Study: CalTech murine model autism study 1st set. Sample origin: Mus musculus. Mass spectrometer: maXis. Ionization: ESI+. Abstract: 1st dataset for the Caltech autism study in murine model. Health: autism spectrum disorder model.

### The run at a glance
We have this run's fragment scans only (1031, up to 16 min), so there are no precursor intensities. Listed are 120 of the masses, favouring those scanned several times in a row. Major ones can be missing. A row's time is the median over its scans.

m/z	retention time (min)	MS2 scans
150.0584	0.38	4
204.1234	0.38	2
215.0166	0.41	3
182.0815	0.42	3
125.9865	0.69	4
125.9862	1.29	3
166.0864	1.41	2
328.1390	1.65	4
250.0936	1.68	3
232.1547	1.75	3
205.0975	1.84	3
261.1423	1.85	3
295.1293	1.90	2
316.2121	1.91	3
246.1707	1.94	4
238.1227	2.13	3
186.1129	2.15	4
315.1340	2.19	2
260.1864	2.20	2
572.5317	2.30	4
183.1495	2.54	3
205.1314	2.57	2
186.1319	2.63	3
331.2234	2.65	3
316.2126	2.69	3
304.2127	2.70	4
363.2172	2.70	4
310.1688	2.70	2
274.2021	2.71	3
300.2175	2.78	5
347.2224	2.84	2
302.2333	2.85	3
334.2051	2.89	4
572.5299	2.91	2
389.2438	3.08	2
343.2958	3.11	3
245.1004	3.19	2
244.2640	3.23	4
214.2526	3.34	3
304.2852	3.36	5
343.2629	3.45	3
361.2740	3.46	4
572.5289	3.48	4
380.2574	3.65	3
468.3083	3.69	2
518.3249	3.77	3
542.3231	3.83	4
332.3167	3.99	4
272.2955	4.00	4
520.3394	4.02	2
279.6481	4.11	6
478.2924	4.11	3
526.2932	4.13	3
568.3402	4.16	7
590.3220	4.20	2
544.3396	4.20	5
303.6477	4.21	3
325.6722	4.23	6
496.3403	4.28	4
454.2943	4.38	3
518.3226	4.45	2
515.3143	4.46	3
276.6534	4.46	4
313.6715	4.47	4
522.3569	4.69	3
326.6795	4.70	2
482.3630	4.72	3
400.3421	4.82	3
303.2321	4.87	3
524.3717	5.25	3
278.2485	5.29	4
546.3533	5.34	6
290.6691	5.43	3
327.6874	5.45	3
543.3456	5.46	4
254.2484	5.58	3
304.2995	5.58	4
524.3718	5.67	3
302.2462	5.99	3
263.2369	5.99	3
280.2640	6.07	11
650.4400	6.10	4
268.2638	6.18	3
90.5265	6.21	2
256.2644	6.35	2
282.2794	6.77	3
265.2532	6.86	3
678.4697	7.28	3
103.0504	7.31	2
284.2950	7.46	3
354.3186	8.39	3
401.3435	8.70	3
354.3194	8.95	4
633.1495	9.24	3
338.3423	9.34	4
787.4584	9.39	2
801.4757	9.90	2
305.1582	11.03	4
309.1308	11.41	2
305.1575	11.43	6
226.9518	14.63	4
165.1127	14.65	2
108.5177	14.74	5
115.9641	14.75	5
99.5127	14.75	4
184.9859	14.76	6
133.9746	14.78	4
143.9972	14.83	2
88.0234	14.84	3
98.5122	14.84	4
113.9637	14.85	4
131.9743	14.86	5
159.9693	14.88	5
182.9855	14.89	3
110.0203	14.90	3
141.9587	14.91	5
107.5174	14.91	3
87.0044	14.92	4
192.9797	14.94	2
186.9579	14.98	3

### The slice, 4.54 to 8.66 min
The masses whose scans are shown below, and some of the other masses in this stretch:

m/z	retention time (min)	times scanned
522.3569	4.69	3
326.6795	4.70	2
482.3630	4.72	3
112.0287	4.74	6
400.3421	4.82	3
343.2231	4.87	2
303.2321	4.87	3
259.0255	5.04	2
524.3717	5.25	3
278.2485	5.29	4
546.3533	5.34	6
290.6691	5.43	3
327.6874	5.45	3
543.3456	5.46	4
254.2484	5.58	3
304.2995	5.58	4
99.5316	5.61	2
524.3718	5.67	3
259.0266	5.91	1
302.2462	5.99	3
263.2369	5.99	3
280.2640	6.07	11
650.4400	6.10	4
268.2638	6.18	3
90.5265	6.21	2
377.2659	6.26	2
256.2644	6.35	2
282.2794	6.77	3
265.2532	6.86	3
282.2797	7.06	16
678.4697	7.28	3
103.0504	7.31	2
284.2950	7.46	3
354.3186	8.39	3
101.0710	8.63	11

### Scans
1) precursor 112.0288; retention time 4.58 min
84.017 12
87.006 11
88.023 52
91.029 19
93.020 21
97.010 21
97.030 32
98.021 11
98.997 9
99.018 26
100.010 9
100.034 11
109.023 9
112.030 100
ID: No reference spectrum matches. Formula: undetermined.

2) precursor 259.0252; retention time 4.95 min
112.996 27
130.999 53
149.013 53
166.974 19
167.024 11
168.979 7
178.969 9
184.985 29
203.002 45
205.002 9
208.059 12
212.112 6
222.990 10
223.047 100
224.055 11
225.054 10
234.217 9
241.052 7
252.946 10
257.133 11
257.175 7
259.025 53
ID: Likely iron adduct ion: FeC9H15O5+. (p = 0.80)

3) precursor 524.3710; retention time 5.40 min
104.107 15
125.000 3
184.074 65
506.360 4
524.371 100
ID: Lipid: LPC 18:0 (C26H54NO7P, [M+H]+). The spectrum gives chain length, not branching or attachment site.
Annotated peaks:
  104.107: C5H14NO+
  125.000: C2H6O4P+
  184.074: C5H15NO4P+
  506.360: C26H53NO6P+ (loss of H2O)
  524.371: C26H55NO7P+ (precursor)

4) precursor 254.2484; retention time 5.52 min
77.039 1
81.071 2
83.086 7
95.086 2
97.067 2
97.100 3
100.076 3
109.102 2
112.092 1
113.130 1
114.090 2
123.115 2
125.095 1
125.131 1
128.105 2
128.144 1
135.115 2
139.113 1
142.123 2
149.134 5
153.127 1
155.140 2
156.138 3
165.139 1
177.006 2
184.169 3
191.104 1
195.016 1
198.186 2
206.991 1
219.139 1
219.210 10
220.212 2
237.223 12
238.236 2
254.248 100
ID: The ion is C16H32NO+.

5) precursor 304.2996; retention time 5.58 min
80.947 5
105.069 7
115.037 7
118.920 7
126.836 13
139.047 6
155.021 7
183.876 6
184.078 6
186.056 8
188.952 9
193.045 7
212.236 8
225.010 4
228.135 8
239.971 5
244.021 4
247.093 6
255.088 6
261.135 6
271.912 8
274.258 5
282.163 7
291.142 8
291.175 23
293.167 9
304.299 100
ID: Best ion formula, uncertain: C21H38N+.

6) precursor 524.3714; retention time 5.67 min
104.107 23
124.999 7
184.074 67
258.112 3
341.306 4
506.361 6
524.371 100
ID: Fragments are those of a lysophosphatidylcholine. Mass fits LPC 18:0, C26H54NO7P, as [M+H]+. Branching and the place of the chain on the backbone are not determined.
Annotated peaks:
  104.107: C5H14NO+
  124.999: C2H6O4P+
  184.074: C5H15NO4P+
  341.306: C21H41O3+
  506.361: C26H53NO6P+ (loss of H2O)
  524.371: C26H55NO7P+ (precursor)

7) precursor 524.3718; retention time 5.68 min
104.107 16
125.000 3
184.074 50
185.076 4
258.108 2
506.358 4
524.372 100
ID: [M+H]+ of LPC 18:0, C26H54NO7P (rule-based lipid annotation).
Annotated peaks:
  104.107: C5H14NO+
  125.000: C2H6O4P+
  184.074: C5H15NO4P+
  258.108: C8H21NO6P+
  506.358: C26H53NO6P+ (loss of H2O)
  524.372: C26H55NO7P+ (precursor)

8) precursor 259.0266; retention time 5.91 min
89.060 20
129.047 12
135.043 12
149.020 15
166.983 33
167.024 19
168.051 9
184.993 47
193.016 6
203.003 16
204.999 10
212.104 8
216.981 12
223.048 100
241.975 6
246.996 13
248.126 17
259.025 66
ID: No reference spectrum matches. Formula: undetermined. Neutral losses: C3H6 to 216.981. Fragments with one fitting formula: 89.060 C4H9O2+. Possible markers: 89.060 (polyethylene glycol unit).

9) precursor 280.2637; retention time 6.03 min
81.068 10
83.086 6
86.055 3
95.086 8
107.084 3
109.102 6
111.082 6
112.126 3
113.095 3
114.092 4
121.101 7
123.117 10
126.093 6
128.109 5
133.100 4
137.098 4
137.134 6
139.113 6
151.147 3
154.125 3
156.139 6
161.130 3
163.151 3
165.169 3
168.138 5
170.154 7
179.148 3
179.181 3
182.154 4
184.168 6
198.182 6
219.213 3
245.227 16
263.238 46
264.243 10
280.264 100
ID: Likely the lipid FA 18:2 amide (C18H33NO, [M+H]+). (p = 0.74).
Annotated peaks:
  83.086: C6H11+
  95.086: C7H11+
  107.084: C8H11+
  114.092: C6H12NO+
  121.101: C9H13+
  123.117: C9H15+
  133.100: C10H13+
  151.147: C11H19+
  156.139: C9H18NO+
  168.138: C10H18NO+
  170.154: C10H20NO+
  182.154: C11H20NO+ (loss of C7H14)
  184.168: C11H22NO+ (loss of C7H12)
  245.227: C18H29+ (loss of H2O + NH3)
  263.238: C18H31O+ (loss of NH3)
  280.264: C18H34NO+ (precursor)

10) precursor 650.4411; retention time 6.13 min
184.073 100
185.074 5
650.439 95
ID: The ion is C33H65NO9P+. (p = 1.00). Likely class: Glycerophospholipids.
Annotated peaks:
  184.073: C5H15NO4P+
  650.439: C33H65NO9P+ (precursor)

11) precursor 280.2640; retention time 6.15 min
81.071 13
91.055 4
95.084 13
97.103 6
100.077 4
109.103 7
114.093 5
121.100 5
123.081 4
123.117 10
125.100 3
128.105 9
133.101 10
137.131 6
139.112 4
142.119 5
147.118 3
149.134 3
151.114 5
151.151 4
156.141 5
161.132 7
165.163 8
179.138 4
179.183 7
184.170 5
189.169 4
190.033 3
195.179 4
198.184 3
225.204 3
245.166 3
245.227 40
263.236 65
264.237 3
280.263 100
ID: The ion is C18H34NO+. (p = 1.00).
Annotated peaks:
  81.071: C6H9+
  91.055: C7H7+
  95.084: C7H11+
  100.077: C5H10NO+
  114.093: C6H12NO+
  121.100: C9H13+
  123.081: C8H11O+
  123.117: C9H15+
  133.101: C10H13+
  139.112: C9H15O+
  147.118: C11H15+
  165.163: C12H21+
  184.170: C11H22NO+ (loss of C7H12)
  198.184: C12H24NO+ (loss of C6H10)
  245.227: C18H29+ (loss of H2O + NH3)
  263.236: C18H31O+ (loss of NH3)
  280.263: C18H34NO+ (precursor)

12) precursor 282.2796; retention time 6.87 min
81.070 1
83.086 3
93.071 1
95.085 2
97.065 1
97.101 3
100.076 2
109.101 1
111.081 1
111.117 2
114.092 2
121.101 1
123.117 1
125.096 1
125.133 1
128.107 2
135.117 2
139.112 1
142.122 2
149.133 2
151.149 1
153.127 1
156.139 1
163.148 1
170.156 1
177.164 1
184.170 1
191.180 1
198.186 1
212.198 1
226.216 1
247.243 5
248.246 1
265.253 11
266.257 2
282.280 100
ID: The ion is C18H36NO+. (p = 0.99).
Annotated peaks:
  81.070: C6H9+
  83.086: C6H11+
  93.071: C7H9+
  95.085: C7H11+
  97.065: C6H9O+
  97.101: C7H13+
  100.076: C5H10NO+
  109.101: C8H13+
  111.081: C7H11O+
  111.117: C8H15+
  114.092: C6H12NO+
  121.101: C9H13+
  123.117: C9H15+
  125.096: C8H13O+
  125.133: C9H17+
  128.107: C7H14NO+
  135.117: C10H15+
  139.112: C9H15O+
  142.122: C8H16NO+
  149.133: C11H17+
  151.149: C11H19+
  153.127: C10H17O+
  156.139: C9H18NO+
  184.170: C11H22NO+ (loss of C7H14)
  198.186: C12H24NO+ (loss of C6H12)
  226.216: C14H28NO+ (loss of C4H8)
  247.243: C18H31+ (loss of H2O + NH3)
  265.253: C18H33O+ (loss of NH3)
  282.280: C18H36NO+ (precursor)

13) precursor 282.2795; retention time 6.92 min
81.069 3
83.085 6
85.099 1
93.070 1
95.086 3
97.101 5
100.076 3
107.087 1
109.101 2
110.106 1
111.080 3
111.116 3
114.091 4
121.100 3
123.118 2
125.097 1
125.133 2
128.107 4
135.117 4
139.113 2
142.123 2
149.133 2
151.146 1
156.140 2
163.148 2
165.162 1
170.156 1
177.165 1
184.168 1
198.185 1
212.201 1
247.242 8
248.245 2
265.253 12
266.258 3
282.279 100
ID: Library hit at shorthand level: FA 18:1 amide | C18H35NO | [M+H]+.
Annotated peaks:
  81.069: C6H9+
  83.085: C6H11+
  93.070: C7H9+
  95.086: C7H11+
  97.101: C7H13+
  100.076: C5H10NO+
  107.087: C8H11+
  109.101: C8H13+
  111.080: C7H11O+
  111.116: C8H15+
  114.091: C6H12NO+
  121.100: C9H13+
  123.118: C9H15+
  125.097: C8H13O+
  125.133: C9H17+
  128.107: C7H14NO+
  135.117: C10H15+
  139.113: C9H15O+
  142.123: C8H16NO+
  149.133: C11H17+
  156.140: C9H18NO+
  184.168: C11H22NO+ (loss of C7H14)
  198.185: C12H24NO+ (loss of C6H12)
  212.201: C13H26NO+ (loss of C5H10)
  247.242: C18H31+ (loss of H2O + NH3)
  265.253: C18H33O+ (loss of NH3)
  282.279: C18H36NO+ (precursor)

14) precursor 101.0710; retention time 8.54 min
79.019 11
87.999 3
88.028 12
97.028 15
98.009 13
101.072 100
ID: C4H9N2O+; most likely C4H8N2O as [M+H]+. No structure assigned.

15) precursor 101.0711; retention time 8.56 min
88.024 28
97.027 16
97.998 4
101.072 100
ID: Best ion formula, uncertain: C4H9N2O+.

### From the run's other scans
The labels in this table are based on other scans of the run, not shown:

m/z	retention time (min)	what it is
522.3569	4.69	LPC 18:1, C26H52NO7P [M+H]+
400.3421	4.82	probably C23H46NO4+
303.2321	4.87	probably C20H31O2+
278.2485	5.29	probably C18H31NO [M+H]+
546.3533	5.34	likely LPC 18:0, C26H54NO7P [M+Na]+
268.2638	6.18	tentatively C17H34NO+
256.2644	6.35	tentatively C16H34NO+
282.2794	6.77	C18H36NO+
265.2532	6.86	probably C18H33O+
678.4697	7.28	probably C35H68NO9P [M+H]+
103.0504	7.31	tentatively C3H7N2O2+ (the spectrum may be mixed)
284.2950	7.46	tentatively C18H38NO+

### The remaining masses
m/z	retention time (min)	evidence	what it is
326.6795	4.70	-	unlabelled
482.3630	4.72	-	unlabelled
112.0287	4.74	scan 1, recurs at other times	unlabelled (perhaps background, or a peak's tail)
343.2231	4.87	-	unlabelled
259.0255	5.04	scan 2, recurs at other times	probably an iron adduct ion (perhaps background, or a peak's tail)
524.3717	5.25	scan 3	LPC 18:0, C26H54NO7P [M+H]+
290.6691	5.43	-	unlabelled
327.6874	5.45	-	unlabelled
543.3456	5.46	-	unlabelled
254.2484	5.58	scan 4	probably C16H32NO+
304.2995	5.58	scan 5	tentatively C21H38N+
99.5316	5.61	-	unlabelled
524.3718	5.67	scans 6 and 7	LPC 18:0, C26H54NO7P [M+H]+
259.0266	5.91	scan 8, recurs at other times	unlabelled (perhaps background, or a peak's tail)
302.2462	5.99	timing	probably [M+Na]+ of the molecule that gives 280.2640 (likely FA 18:2 amide)
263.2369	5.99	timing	probably [M+H-NH3]+ of the molecule that gives 280.2640 (likely FA 18:2 amide)
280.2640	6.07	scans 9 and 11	likely FA 18:2 amide, C18H33NO [M+H]+
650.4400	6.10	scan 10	C33H65NO9P+
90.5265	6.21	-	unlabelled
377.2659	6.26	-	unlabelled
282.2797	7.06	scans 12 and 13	putatively FA 18:1 amide, C18H35NO [M+H]+, usually a lab contaminant
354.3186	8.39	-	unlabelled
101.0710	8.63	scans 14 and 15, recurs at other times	probably C4H8N2O [M+H]+ (perhaps background, or a peak's tail)

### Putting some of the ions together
- At 6.07 min, 3 masses probably come from one molecule, likely FA 18:2 amide (C18H33NO): 280.2640 [M+H]+, 302.2462 [M+Na]+ and 263.2369 [M+H-NH3]+.